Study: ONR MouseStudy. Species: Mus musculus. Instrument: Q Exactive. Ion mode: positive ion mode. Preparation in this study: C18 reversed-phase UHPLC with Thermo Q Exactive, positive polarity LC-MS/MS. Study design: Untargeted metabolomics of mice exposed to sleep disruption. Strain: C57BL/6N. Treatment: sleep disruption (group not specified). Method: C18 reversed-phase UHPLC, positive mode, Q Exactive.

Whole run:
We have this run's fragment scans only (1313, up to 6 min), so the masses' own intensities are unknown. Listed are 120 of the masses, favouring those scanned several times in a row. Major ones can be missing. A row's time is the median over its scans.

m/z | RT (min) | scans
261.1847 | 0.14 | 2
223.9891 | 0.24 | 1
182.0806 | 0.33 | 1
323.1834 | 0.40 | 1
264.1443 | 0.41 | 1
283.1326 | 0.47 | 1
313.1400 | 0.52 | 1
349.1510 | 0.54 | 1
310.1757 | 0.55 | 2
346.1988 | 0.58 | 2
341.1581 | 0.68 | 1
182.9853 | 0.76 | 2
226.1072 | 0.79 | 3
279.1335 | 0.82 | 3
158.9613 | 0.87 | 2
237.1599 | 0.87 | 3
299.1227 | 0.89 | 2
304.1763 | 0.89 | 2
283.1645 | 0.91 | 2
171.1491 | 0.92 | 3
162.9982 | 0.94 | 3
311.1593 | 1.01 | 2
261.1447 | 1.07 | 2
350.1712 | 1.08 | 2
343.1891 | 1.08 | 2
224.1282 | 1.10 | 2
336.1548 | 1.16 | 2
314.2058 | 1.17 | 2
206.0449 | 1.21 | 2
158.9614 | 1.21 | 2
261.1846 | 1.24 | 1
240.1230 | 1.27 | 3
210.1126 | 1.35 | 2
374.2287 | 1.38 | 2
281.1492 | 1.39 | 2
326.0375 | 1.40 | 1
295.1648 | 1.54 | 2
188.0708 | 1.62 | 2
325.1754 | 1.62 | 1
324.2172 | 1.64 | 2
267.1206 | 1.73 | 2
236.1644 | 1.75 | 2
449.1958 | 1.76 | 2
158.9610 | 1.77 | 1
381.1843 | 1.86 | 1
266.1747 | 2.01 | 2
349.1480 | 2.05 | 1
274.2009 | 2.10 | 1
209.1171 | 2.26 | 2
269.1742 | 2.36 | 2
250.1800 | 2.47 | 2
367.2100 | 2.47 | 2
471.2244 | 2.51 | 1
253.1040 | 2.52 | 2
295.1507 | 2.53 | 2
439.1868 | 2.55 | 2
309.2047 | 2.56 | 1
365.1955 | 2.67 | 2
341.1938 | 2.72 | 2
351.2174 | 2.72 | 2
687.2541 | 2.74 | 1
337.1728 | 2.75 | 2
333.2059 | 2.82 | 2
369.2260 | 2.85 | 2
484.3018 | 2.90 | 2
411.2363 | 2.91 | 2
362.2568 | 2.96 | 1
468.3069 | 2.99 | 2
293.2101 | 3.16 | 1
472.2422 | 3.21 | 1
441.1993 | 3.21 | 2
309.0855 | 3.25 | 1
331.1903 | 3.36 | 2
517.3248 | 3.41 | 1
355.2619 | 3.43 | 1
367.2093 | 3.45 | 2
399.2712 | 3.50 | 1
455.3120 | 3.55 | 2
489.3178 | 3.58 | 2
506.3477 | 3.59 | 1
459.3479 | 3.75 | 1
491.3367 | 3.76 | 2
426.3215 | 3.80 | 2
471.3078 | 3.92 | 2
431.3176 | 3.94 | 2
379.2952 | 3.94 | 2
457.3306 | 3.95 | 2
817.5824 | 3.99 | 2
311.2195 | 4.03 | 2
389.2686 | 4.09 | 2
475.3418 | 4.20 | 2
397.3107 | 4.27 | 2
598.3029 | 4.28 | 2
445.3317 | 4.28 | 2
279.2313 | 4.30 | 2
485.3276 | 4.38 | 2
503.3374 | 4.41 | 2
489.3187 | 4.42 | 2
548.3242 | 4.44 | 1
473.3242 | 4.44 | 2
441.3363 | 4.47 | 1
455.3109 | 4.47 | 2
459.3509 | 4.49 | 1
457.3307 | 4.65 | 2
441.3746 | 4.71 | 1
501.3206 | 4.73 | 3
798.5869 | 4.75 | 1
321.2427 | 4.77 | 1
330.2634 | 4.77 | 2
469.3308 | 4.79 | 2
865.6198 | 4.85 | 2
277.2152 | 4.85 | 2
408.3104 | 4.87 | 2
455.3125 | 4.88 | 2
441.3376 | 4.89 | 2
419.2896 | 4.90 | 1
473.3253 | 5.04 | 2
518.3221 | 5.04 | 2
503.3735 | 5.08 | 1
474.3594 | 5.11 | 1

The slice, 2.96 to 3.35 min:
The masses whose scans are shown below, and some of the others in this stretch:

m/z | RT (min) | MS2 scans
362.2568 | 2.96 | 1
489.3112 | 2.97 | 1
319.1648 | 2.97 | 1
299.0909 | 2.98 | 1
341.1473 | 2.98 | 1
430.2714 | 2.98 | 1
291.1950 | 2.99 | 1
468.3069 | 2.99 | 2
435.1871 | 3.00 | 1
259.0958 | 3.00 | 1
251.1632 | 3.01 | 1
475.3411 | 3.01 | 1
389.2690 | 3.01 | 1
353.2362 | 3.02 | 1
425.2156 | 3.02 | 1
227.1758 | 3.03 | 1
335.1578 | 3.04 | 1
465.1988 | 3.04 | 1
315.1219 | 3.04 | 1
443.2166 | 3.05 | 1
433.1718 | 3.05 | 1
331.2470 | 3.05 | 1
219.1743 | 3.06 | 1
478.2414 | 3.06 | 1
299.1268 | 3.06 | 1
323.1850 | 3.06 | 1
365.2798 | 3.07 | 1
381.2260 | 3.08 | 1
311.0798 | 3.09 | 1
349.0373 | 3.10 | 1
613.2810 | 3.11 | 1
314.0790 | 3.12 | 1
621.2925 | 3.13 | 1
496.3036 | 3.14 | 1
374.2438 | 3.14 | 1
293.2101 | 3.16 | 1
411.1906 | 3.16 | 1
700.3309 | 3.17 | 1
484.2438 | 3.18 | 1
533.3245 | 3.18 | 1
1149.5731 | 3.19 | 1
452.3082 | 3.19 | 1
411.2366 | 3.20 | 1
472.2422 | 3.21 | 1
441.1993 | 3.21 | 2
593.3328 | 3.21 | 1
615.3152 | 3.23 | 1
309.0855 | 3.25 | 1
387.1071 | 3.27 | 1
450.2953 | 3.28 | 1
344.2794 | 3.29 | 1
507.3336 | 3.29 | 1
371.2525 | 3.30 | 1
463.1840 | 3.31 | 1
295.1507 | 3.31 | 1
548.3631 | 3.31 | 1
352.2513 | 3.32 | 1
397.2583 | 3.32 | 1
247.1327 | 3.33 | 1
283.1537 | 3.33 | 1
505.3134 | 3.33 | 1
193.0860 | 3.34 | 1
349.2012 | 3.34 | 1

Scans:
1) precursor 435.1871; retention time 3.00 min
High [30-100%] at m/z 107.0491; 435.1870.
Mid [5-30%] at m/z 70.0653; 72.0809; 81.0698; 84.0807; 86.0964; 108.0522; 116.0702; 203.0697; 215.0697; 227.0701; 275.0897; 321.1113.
Tentative composition C23H28N2NaO5+. Another ion of the same compound would help confirm this. (p = 0.52).
Assigned peaks:
- 435.1870: precursor
- 275.0897: C13H16NaO5+ (loss of C10H12N2)
- 227.0701: C14H11O3+
- 215.0697: C13H11O3+
- 203.0697: C12H11O3+
- 116.0702: C5H10NO2+
- 107.0491: C7H7O+
- 86.0964: C5H12N+
- 84.0807: C5H10N+
- 81.0698: C6H9+
- 72.0809: C4H10N+
- 70.0653: C4H8N+

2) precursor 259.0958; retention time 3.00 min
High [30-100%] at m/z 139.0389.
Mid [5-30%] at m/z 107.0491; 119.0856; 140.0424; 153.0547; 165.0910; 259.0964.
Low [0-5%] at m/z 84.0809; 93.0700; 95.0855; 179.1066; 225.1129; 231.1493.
Ion C15H15O4+, likely [M+H]+ of C15H14O4; structure open. (p = 0.86).
Structure candidates for C15H14O4 [M+H]+, most likely first:
- Apigeniflavan, Oc1ccc(C2CCc3c(O)cc(O)cc3O2)cc1 13%
- 5'-Hydroxyequol, Oc1ccc(C2COc3cc(O)cc(O)c3C2)cc1 11%
- other 76%
Assigned peaks:
- 259.0964: precursor
- 153.0547: C8H9O3+ (loss of C7H6O)
- 139.0389: C7H7O3+ (loss of C8H8O)
- 119.0856: C9H11+ (loss of C6H4O4)
- 107.0491: C7H7O+ (loss of C8H8O3)
- 93.0700: C7H9+ (loss of C8H6O4)

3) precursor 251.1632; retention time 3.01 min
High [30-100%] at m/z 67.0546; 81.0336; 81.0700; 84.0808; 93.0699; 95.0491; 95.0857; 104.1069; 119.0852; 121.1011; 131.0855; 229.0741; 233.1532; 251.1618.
Neutral losses: H2O to 233.1532. Fragments with one fitting formula: 131.0855 C10H11+, 119.0852 C9H11+, 104.1069 C5H14NO+, 95.0857 C7H11+, 93.0699 C7H9+, 84.0808 C5H10N+, 81.0700 C6H9+, 81.0336 C5H5O+, 67.0546 C5H7+. Possible markers: 104.1069 (choline), 84.0808 (lysine or pipecolate immonium).

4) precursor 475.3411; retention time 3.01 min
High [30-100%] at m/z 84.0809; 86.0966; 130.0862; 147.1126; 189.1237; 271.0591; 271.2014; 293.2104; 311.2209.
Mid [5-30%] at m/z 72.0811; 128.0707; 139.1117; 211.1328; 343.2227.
Fragments with one fitting formula: 147.1126 C6H15N2O2+, 86.0966 C5H12N+, 84.0809 C5H10N+, 72.0811 C4H10N+. Possible markers: 86.0966 (leucine or isoleucine immonium), 84.0809 (lysine or pipecolate immonium).

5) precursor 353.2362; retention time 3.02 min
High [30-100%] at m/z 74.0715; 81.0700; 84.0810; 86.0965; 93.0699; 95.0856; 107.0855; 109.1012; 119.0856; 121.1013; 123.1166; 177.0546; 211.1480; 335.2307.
Fragments with one fitting formula: 123.1166 C9H15+, 119.0856 C9H11+, 109.1012 C8H13+, 107.0855 C8H11+, 95.0856 C7H11+, 93.0699 C7H9+, 86.0965 C5H12N+, 84.0810 C5H10N+, 81.0700 C6H9+, 74.0715 C2H8N3+. Possible markers: 86.0965 (leucine or isoleucine immonium), 84.0810 (lysine or pipecolate immonium).

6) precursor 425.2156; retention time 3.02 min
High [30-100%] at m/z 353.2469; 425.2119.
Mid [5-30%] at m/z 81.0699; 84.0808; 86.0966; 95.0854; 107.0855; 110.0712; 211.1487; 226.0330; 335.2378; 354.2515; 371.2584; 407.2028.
Fragments with one fitting formula: 110.0712 C5H8N3+, 107.0855 C8H11+, 95.0854 C7H11+, 86.0966 C5H12N+, 84.0808 C5H10N+, 81.0699 C6H9+. Possible markers: 110.0712 (histidine immonium), 86.0966 (leucine or isoleucine immonium), 84.0808 (lysine or pipecolate immonium).

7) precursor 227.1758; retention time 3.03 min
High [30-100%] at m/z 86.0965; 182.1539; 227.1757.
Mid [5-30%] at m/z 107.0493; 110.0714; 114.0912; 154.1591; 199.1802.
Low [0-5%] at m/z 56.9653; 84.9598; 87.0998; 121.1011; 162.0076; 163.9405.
Ion C12H23N2O2+, likely [M+H]+ of C12H22N2O2; structure open. (p = 0.95).
Structure candidates for C12H22N2O2 [M+H]+, most likely first:
- Cyclo(L-leucyl-leucyl), CC(C)CC1NC(=O)C(CC(C)C)NC1=O 51%
- Cyclo-(Leu-Ile), CCC(C)C1N=C(O)C(CC(C)C)N=C1O 4%
- other 45%
Assigned peaks:
- 227.1757: precursor
- 199.1802: C11H23N2O+ (loss of CO)
- 182.1539: C11H20NO+ (loss of CH3NO)
- 154.1591: C10H20N+ (loss of C2H3NO2)
- 114.0912: C6H12NO+ (loss of C6H11NO)
- 107.0493: C7H7O+
- 86.0965: C5H12N+ (loss of C7H11NO2)

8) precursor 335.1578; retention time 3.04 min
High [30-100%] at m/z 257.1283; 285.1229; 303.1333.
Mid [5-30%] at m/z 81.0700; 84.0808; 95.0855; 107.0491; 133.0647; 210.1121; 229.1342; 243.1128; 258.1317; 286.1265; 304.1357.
Ion C17H23N2O5+, likely [M+H]+ of C17H22N2O5; structure open. (p = 0.96).
Assigned peaks:
- 303.1333: C16H19N2O4+ (loss of CH4O)
- 285.1229: C16H17N2O3+
- 257.1283: C15H17N2O2+ (loss of C2H6O3)
- 243.1128: C14H15N2O2+ (loss of C3H8O3)
- 229.1342: C14H17N2O+ (loss of C3H6O4)
- 210.1121: C11H16NO3+ (loss of C6H7NO2)
- 133.0647: C9H9O+
- 107.0491: C7H7O+
- 95.0855: C7H11+
- 84.0808: C5H10N+
- 81.0700: C6H9+

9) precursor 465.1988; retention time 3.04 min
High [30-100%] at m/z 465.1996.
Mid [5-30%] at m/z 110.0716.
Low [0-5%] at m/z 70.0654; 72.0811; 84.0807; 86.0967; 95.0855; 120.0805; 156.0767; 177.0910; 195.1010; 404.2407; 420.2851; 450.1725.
Ion C24H30N2NaO6+, likely [M+Na]+ of C24H30N2O6; structure open. Another ion of the same compound would help confirm this. (p = 0.91).
Assigned peaks:
- 465.1996: precursor
- 195.1010: C11H15O3+
- 177.0910: C11H13O2+
- 120.0805: C8H10N+
- 95.0855: C7H11+
- 86.0967: C5H12N+
- 84.0807: C5H10N+
- 72.0811: C4H10N+
- 70.0654: C4H8N+

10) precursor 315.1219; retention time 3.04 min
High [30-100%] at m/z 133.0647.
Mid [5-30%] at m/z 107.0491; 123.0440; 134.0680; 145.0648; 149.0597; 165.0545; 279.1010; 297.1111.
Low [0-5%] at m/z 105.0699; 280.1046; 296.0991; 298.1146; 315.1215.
The ion is C18H19O5+. (p = 1.00).
Assigned peaks:
- 315.1215: precursor
- 297.1111: C18H17O4+ (loss of H2O)
- 279.1010: C18H15O3+ (loss of 2 H2O)
- 165.0545: C9H9O3+ (loss of C9H10O2)
- 149.0597: C9H9O2+ (loss of C9H10O3)
- 145.0648: C10H9O+ (loss of C8H10O4)
- 133.0647: C9H9O+ (loss of C9H10O4)
- 123.0440: C7H7O2+ (loss of C11H12O3)
- 107.0491: C7H7O+

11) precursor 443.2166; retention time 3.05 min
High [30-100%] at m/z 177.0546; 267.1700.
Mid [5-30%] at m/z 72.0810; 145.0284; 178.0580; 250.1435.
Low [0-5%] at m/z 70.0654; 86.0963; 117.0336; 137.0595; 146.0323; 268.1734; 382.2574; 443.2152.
Appears at about the same time as scan 9, and together they fit one molecule, C24H30N2O6, as [M+Na]+ there and [M+H]+ here. The ion is then C24H31N2O6+.
Assigned peaks:
- 443.2152: precursor
- 267.1700: C14H23N2O3+ (loss of C10H8O3)
- 250.1435: C14H20NO3+ (loss of C10H11NO3)
- 177.0546: C10H9O3+
- 145.0284: C9H5O2+
- 117.0336: C8H5O+

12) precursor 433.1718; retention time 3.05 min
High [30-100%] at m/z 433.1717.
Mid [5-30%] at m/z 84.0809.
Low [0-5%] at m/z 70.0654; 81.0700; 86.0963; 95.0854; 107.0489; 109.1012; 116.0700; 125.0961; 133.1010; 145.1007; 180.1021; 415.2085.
Tentatively COc1cc(C=CC(=O)NCCCCNC(=O)C=Cc2ccc(O)cc2)ccc1O (C23H26N2O5, [M+Na]+). Another ion of the same compound would help confirm this. (p = 0.58).
Assigned peaks:
- 433.1717: precursor
- 180.1021: C10H14NO2+
- 145.1007: C11H13+
- 125.0961: C8H13O+
- 116.0700: C5H10NO2+
- 109.1012: C8H13+
- 107.0489: C7H7O+
- 95.0854: C7H11+
- 86.0963: C5H12N+
- 84.0809: C5H10N+
- 81.0700: C6H9+
- 70.0654: C4H8N+

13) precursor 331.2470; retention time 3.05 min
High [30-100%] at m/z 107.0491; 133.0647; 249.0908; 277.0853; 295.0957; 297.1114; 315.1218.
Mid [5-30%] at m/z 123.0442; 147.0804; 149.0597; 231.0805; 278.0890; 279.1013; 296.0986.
Tentative composition C18H35O5+. Much of the strong signal is not assigned to this ion.

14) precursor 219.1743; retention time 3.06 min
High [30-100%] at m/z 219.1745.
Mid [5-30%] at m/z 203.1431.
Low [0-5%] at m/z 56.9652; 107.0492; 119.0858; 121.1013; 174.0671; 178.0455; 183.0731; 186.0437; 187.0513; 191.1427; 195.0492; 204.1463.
Tentative composition C15H23O+. (p = 0.74).
Structure candidates for C15H22O [M+H]+, most likely first:
- 3,5-Di-tert-butylbenzaldehyde, CC(C)(C)c1cc(C=O)cc(C(C)(C)C)c1 38%
- other 62%
Assigned peaks:
- 219.1745: precursor
- 203.1431: C14H19O+ (loss of CH4)
- 191.1427: C13H19O+ (loss of C2H4)
- 119.0858: C9H11+ (loss of C6H12O)
- 107.0492: C7H7O+ (loss of C8H16)

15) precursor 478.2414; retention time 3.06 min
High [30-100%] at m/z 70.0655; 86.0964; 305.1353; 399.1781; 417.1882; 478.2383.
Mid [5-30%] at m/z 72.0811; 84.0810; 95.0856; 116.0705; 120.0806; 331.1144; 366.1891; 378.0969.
Fragments with one fitting formula: 120.0806 C8H10N+, 116.0705 C5H10NO2+, 95.0856 C7H11+, 86.0964 C5H12N+, 84.0810 C5H10N+, 72.0811 C4H10N+, 70.0655 C4H8N+. Possible markers: 120.0806 (phenylalanine immonium), 86.0964 (leucine or isoleucine immonium), 84.0810 (lysine or pipecolate immonium).

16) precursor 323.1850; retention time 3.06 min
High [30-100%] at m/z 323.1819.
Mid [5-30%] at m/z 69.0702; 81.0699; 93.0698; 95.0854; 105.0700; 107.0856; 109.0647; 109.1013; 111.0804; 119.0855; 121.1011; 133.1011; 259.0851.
Fragments with one fitting formula: 119.0855 C9H11+, 109.1013 C8H13+, 107.0856 C8H11+, 105.0700 C8H9+, 95.0854 C7H11+, 93.0698 C7H9+, 81.0699 C6H9+, 69.0702 C5H9+. Candidate ion formulas, none certain: C19H23N4O+, score 0.27.

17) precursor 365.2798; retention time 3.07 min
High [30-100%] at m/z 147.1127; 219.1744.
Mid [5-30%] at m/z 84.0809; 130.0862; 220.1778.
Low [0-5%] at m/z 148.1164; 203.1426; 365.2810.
Ion C21H37N2O3+, likely [M+H]+ of C21H36N2O3; structure open. (p = 0.99). Likely class: Carboxylic acids and derivatives.
Structure candidates for C21H36N2O3 [M+H]+, most likely first:
- CC(C)(C)c1cc(CNCCCCC(N)C(=O)O)cc(C(C)(C)C)c1O (in silico) 20%
- other 80%
Assigned peaks:
- 365.2810: precursor
- 219.1744: C15H23O+ (loss of C6H14N2O2)
- 147.1127: C6H15N2O2+
- 130.0862: C6H12NO2+
- 84.0809: C5H10N+

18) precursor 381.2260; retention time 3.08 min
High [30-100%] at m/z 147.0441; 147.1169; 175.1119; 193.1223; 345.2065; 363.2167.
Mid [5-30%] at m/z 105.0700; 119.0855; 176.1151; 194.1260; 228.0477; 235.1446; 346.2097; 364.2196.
Ion C21H33O6+, likely [M+H]+ of C21H32O6; structure open. (p = 0.74).
Assigned peaks:
- 363.2167: C21H31O5+ (loss of H2O)
- 345.2065: C21H29O4+ (loss of 2 H2O)
- 193.1223: C12H17O2+ (loss of C9H16O4)
- 175.1119: C12H15O+
- 147.1169: C11H15+
- 147.0441: C9H7O2+
- 119.0855: C9H11+
- 105.0700: C8H9+

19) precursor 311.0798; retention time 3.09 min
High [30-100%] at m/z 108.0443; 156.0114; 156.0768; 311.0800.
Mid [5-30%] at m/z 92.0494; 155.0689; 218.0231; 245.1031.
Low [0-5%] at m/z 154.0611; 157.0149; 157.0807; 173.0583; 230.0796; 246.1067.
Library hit: Sulfadimethoxine; C12H14N4O4S; [M+H]+; COc1cc(NS(=O)(=O)c2ccc(N)cc2)nc(OC)n1. Could also be Sulfadoxine (COc1ncnc(NS(=O)(=O)c2ccc(N)cc2)c1OC).
Assigned peaks:
- 311.0800: precursor
- 245.1031: C12H13N4O2+ (loss of H2O2S)
- 218.0231: C6H8N3O4S+ (loss of C6H7N)
- 156.0768: C6H10N3O2+ (loss of C6H5NO2S)
- 156.0114: C6H6NO2S+ (loss of C6H9N3O2)
- 154.0611: C6H8N3O2+ (loss of C6H7NO2S)
- 108.0443: C6H6NO+
- 92.0494: C6H6N+

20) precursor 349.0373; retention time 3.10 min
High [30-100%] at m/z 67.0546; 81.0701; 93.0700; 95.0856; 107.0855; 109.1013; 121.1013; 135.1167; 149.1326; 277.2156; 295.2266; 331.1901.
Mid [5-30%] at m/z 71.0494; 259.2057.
Appears at about the same time as scan 19, and together they fit one molecule, C12H14N4O4S, as [M+H]+ there and [M+K]+ here. Tentatively Sulfadimethoxine, COc1cc(NS(=O)(=O)c2ccc(N)cc2)nc(OC)n1 (C12H14N4O4S, [M+K]+). Another ion of the same compound would help confirm this. (p = 0.67).
Assigned peaks:
- 109.1013: C8H13+
- 107.0855: C8H11+
- 95.0856: C7H11+
- 93.0700: C7H9+
- 81.0701: C6H9+
- 71.0494: C4H7O+
- 67.0546: C5H7+

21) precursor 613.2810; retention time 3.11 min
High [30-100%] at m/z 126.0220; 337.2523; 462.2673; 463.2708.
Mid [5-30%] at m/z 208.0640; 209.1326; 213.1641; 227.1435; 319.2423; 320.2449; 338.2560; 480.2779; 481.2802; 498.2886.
Tentatively 3-Sulfocholyltaurine, CC(CCC(=O)NCCS(=O)(=O)O)C1CCC2C3C(O)CC4CC(OS(=O)(=O)O)CCC4(C)C3CC(O)C12C or a related isomer (C26H45NO10S2, [M+NH4]+). (p = 0.52). Likely class: Steroids and steroid derivatives.
Structure candidates for C26H45NO10S2 [M+NH4]+, most likely first:
- 3-Sulfocholyltaurine, CC(CCC(=O)NCCS(=O)(=O)O)C1CCC2C3C(O)CC4CC(OS(=O)(=O)O)CCC4(C)C3CC(O)C12C 28%
- CC(CCC(=O)NCCS(=O)(=O)O)C1CCC2C3C(OS(=O)(=O)O)CC4CC(O)CCC4(C)C3CC(O)C12C 14%
- CC(CCC(=O)NCCS(=O)(=O)O)C1CCC2C3C(O)CC4CC(O)CCC4(C)C3CC(OS(=O)(=O)O)C12C (in silico) 3%
- other 55%
Assigned peaks:
- 480.2779: C22H42NO10+ (loss of C4H7NS2)
- 462.2673: C22H40NO9+ (loss of C4H9NOS2)
- 227.1435: C16H19O+
- 213.1641: C16H21+
- 208.0640: C7H14NO4S+
- 126.0220: C2H8NO3S+

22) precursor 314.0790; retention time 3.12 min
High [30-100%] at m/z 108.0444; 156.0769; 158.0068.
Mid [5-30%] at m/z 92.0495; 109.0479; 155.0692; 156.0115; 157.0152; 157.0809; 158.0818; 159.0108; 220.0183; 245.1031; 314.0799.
Fragments with one fitting formula: 158.0818 C7H12NO3+, 92.0495 C6H6N+.

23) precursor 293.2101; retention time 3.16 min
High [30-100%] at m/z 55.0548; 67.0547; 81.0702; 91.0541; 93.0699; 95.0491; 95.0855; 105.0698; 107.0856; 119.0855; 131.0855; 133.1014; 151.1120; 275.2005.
Neutral losses: H2O to 275.2005. Fragments with one fitting formula: 151.1120 C10H15O+, 131.0855 C10H11+, 119.0855 C9H11+, 107.0856 C8H11+, 105.0698 C8H9+, 95.0855 C7H11+, 93.0699 C7H9+, 91.0541 C7H7+, 81.0702 C6H9+, 67.0547 C5H7+, 55.0548 C4H7+. Possible markers: 91.0541 (benzyl or tropylium).

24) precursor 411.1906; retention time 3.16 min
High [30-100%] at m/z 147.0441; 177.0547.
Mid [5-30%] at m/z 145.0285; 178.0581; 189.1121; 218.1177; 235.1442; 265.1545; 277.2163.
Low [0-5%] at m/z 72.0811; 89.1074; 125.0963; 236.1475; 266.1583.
[M+H]+ of C23H26N2O5, probably COc1cc(C=CC(=O)NCCCCNC(=O)C=Cc2ccc(O)cc2)ccc1O. (p = 0.72).
Structure candidates for C23H26N2O5 [M+H]+, most likely first:
- COc1cc(C=CC(=O)NCCCCNC(=O)C=Cc2ccc(O)cc2)ccc1O 72%
- Coumaroyl feruloylputrescine, COc1cc(C=CC(=O)N(CCCCN)C(=O)C=Cc2ccc(O)cc2)ccc1O 4%
- other 24%
Assigned peaks:
- 265.1545: C14H21N2O3+ (loss of C9H6O2)
- 235.1442: C13H19N2O2+ from *NCCCCNC(=O)C=Cc1ccc(O)cc1
- 218.1177: C13H16NO2+ from *CCCCNC(=O)C=Cc1ccc(O)cc1
- 189.1121: C9H17O4+
- 177.0547: C10H9O3+ feruloyl acylium
- 147.0441: C9H7O2+ coumaroyl acylium
- 145.0285: C9H5O2+
- 89.1074: C4H13N2+

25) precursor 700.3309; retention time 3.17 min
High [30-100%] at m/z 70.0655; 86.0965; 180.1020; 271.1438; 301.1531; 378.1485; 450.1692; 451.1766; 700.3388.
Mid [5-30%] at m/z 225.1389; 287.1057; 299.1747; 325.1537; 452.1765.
Fragments with one fitting formula: 86.0965 C5H12N+, 70.0655 C4H8N+. Possible markers: 86.0965 (leucine or isoleucine immonium), 70.0655 (proline immonium).

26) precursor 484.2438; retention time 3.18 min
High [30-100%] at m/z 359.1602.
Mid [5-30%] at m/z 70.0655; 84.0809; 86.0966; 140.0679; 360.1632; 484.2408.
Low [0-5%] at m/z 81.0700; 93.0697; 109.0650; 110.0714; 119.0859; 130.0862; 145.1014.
Tentative composition C26H34N3O6+. (p = 0.66).
Assigned peaks:
- 484.2408: precursor
- 359.1602: C19H23N2O5+ (loss of C7H11NO)
- 145.1014: C11H13+
- 130.0862: C6H12NO2+
- 119.0859: C9H11+
- 110.0714: C5H8N3+
- 93.0697: C7H9+
- 86.0966: C5H12N+
- 84.0809: C5H10N+
- 70.0655: C4H8N+

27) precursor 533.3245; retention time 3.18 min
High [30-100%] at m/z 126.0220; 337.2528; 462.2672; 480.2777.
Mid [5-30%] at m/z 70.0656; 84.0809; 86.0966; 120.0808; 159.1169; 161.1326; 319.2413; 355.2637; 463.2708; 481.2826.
Tentatively taurohyocholic acid, CC(CCC(=O)NCCS(=O)(=O)O)C1CCC2C3C(O)C(O)C4CC(O)CCC4(C)C3CCC12C or a related isomer (C26H45NO7S, [M+NH4]+). (p = 0.66).
Structure candidates for C26H45NO7S [M+NH4]+, most likely first:
- taurohyocholic acid, CC(CCC(=O)NCCS(=O)(=O)O)C1CCC2C3C(O)C(O)C4CC(O)CCC4(C)C3CCC12C 19%
- CC(CCC(=O)NCCS(=O)(=O)O)C1CCC2C3(O)CCC4CC(O)CCC4(C)C3CC(O)C12C 9%
- other 72%
Assigned peaks:
- 480.2777: C26H42NO5S+ (loss of 2 H2O + NH3)
- 462.2672: C26H40NO4S+
- 355.2637: C24H35O2+
- 161.1326: C12H17+
- 159.1169: C12H15+
- 126.0220: C2H8NO3S+
- 120.0808: C8H10N+
- 86.0966: C5H12N+
- 84.0809: C5H10N+
- 70.0656: C4H8N+

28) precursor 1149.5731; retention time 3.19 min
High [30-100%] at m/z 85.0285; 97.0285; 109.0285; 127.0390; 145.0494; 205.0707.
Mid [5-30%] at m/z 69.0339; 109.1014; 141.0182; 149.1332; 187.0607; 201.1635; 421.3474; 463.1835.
Tentatively CC(=O)OC1CC(C)(C)CC2C3=CCC4C5(C)CCC(OC6OC(C(=O)O)C(O)C(OC7OCC(O)C(O)C7OC7OC(CO)C(O)C(O)C7O)C6OC6OC(CO)C(O)C(O)C6O)C(C)(C)C5CCC4(C)C3(C)CC(O)C12CO or a related isomer (C55H88O25, [M+H]+). (p = 0.51).
Assigned peaks:
- 463.1835: C20H31O12+
- 421.3474: C30H45O+
- 205.0707: C8H13O6+
- 201.1635: C15H21+
- 187.0607: C8H11O5+
- 149.1332: C11H17+
- 145.0494: C6H9O4+
- 141.0182: C6H5O4+
- 127.0390: C6H7O3+
- 109.1014: C8H13+
- 109.0285: C6H5O2+
- 97.0285: C5H5O2+
- 85.0285: C4H5O2+
- 69.0339: C4H5O+

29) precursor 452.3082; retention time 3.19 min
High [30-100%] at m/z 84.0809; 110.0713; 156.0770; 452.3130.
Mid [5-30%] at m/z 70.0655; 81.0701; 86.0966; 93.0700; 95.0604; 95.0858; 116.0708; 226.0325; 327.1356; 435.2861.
Fragments with one fitting formula: 116.0708 C5H10NO2+, 95.0858 C7H11+, 95.0604 C5H7N2+, 93.0700 C7H9+, 86.0966 C5H12N+, 84.0809 C5H10N+, 81.0701 C6H9+, 70.0655 C4H8N+. Possible markers: 84.0809 (lysine or pipecolate immonium).

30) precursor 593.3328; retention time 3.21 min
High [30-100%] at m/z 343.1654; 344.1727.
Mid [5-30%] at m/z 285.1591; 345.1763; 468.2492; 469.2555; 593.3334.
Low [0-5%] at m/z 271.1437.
Ion C33H45N4O6+, likely [M+H]+ of C33H44N4O6; structure open. (p = 0.74).
Structure candidates for C33H44N4O6 [M+H]+, most likely first:
- CCC1=C(C)C(Cc2[nH]c(C=C3N=C(CC4NC(=O)C(C)C4CC)C(C)=C3CCC(=O)O)c(CCC(=O)O)c2C)NC1=O (in silico) 16%
- other 84%
Assigned peaks:
- 593.3334: precursor
- 468.2492: C26H34N3O5+ (loss of C7H11NO)
- 344.1727: C19H24N2O4+•
- 343.1654: C19H23N2O4+
- 285.1591: C17H21N2O2+

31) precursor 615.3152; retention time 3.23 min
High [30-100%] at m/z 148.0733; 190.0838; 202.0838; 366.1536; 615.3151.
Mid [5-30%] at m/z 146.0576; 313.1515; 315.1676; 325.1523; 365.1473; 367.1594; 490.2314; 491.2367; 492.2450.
Elutes with scan 30, and the two masses fit one molecule, C33H44N4O6, as [M+H]+ there and [M+Na]+ here. Tentatively Urobilinogen, CCC1=C(C)C(Cc2[nH]c(Cc3[nH]c(CC4NC(=O)C(C)=C4CC)c(C)c3CCC(=O)O)c(CCC(=O)O)c2C)NC1=O (C33H44N4O6, [M+Na]+). (p = 0.64). Likely class: Tetrapyrroles and derivatives.
Structure candidates for C33H44N4O6 [M+Na]+, most likely first:
- Urobilinogen, CCC1=C(C)C(Cc2[nH]c(Cc3[nH]c(CC4NC(=O)C(C)=C4CC)c(C)c3CCC(=O)O)c(CCC(=O)O)c2C)NC1=O 64%
- CCC1=C(C)C(Cc2[nH]c(Cc3[nH]c(CC4NC(=O)C(CC)=C4C)c(C)c3CCC(=O)O)c(CCC(=O)O)c2C)NC1=O 4%
- other 32%
Assigned peaks:
- 615.3151: precursor
- 492.2450: C26H35N3NaO5+ (loss of C7H9NO)
- 491.2367: C26H34N3NaO5+•
- 202.0838: C10H13NNaO2+
- 190.0838: C9H13NNaO2+
- 148.0733: C7H11NNaO+
- 146.0576: C7H9NNaO+

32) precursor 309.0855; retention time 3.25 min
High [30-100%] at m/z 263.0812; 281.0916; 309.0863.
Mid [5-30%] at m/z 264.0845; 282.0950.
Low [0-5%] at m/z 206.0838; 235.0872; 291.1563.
[M+H]+ of C17H12N2O4, probably Flazin, O=C(O)c1cc2c([nH]c3ccccc32)c(-c2ccc(CO)o2)n1. (p = 0.75).
Structure candidates for C17H12N2O4 [M+H]+, most likely first:
- Flazin, O=C(O)c1cc2c([nH]c3ccccc32)c(-c2ccc(CO)o2)n1 75%
- other 25%
Assigned peaks:
- 309.0863: precursor
- 281.0916: C16H13N2O3+ (loss of CO)
- 263.0812: C16H11N2O2+ (loss of CH2O2)

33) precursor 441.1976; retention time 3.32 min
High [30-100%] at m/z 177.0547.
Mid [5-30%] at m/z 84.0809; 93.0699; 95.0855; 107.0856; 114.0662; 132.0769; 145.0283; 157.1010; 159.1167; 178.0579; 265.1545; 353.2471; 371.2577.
Fragments with one fitting formula: 159.1167 C12H15+, 157.1010 C12H13+, 107.0856 C8H11+, 95.0855 C7H11+, 93.0699 C7H9+, 84.0809 C5H10N+. Candidate ion formulas, none certain: C19H29N4O8+, score 0.09.

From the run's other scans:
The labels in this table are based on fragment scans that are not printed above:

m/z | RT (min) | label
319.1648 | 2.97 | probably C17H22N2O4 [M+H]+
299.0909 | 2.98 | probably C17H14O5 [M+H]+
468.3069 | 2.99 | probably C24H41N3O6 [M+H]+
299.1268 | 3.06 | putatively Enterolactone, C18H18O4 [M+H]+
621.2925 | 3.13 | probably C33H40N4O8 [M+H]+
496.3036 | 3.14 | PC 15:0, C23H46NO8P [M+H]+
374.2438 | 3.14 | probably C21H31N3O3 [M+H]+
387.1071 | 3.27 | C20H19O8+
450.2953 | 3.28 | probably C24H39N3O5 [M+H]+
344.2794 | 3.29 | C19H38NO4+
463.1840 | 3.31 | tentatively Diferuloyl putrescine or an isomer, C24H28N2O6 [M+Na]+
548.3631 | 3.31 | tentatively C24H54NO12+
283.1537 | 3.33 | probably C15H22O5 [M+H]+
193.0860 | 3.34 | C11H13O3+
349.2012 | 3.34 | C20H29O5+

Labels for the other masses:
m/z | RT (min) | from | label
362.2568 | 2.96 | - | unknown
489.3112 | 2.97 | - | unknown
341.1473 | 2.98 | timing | probably [M+Na]+ of the molecule that gives 319.1648 (C17H22N2O4)
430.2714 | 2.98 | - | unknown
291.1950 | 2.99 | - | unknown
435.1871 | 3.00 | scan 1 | tentatively C23H28N2NaO5+
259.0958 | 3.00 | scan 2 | probably C15H14O4 [M+H]+
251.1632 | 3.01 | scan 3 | unknown
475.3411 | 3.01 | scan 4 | unknown
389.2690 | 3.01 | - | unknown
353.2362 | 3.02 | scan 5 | unknown
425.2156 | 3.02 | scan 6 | unknown
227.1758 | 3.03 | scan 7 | probably C12H22N2O2 [M+H]+
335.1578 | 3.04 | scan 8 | probably C17H22N2O5 [M+H]+
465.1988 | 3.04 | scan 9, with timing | probably [M+Na]+ of the molecule that gives 443.2166 (C24H30N2O6)
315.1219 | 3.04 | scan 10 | C18H19O5+
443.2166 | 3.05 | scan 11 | probably C24H30N2O6 [M+H]+
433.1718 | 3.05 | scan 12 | tentatively COc1cc(C=CC(=O)NCCCCNC(=O)C=Cc2ccc(O)cc2)ccc1O, C23H26N2O5 [M+Na]+
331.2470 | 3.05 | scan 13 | tentatively C18H35O5+ (the spectrum may be mixed)
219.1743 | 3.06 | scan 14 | tentatively C15H23O+
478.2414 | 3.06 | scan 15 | unknown
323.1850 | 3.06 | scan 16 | unknown
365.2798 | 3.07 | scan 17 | probably C21H36N2O3 [M+H]+
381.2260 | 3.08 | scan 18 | probably C21H32O6 [M+H]+
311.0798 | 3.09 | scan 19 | putatively Sulfadimethoxine or an isomer, C12H14N4O4S [M+H]+, often an added standard
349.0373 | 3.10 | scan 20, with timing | probably [M+K]+ of the molecule that gives 311.0798 (putatively Sulfadimethoxine or an isomer), often an added standard
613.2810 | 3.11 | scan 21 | tentatively 3-Sulfocholyltaurine or an isomer, C26H45NO10S2 [M+NH4]+
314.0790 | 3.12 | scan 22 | unknown
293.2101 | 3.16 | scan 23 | unknown
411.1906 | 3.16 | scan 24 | likely COc1cc(C=CC(=O)NCCCCNC(=O)C=Cc2ccc(O)cc2)ccc1O, C23H26N2O5 [M+H]+
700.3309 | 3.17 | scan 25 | unknown
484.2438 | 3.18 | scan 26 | tentatively C26H34N3O6+
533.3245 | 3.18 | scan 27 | tentatively taurohyocholic acid or an isomer, C26H45NO7S [M+NH4]+
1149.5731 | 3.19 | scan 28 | tentatively CC(=O)OC1CC(C)(C)CC2C3=CCC4C5(C)CCC(OC6OC(C(=O)O)C(O)C(OC7OCC(O)C(O)C7OC7OC(CO)C(O)C(O)C7O)C6OC6OC(CO)C(O)C(O)C6O)C(C)(C)C5CCC4(C)C3(C)CC(O)C12CO or an isomer, C55H88O25 [M+H]+
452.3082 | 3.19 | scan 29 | unknown
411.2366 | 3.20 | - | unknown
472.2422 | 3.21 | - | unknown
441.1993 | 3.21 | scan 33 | unknown
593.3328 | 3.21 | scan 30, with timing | probably [M+H]+ of the molecule that gives 615.3152 (tentatively Urobilinogen)
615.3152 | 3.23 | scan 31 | tentatively Urobilinogen, C33H44N4O6 [M+Na]+
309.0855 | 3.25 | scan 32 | likely Flazin, C17H12N2O4 [M+H]+
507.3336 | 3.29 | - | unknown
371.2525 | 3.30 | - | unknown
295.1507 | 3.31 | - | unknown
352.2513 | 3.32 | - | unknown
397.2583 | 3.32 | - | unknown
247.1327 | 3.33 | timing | probably [M+H-2H2O]+ of the molecule that gives 283.1537 (C15H22O5)
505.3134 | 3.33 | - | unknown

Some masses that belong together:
- At 2.97 min, 2 masses probably come from one molecule, C17H22N2O4: 319.1648 [M+H]+ and 341.1473 [M+Na]+.
- At 3.05 min, 2 masses probably come from one molecule, C24H30N2O6: 443.2166 [M+H]+ and 465.1988 [M+Na]+.
- At 3.09 min, 2 masses probably come from one molecule, putatively Sulfadimethoxine or an isomer (C12H14N4O4S), often an added standard: 311.0798 [M+H]+ and 349.0373 [M+K]+.
- At 3.23 min, 2 masses probably come from one molecule, tentatively Urobilinogen (C33H44N4O6): 615.3152 [M+Na]+ and 593.3328 [M+H]+.
- At 3.33 min, 2 masses probably come from one molecule, C15H22O5: 283.1537 [M+H]+ and 247.1327 [M+H-2H2O]+.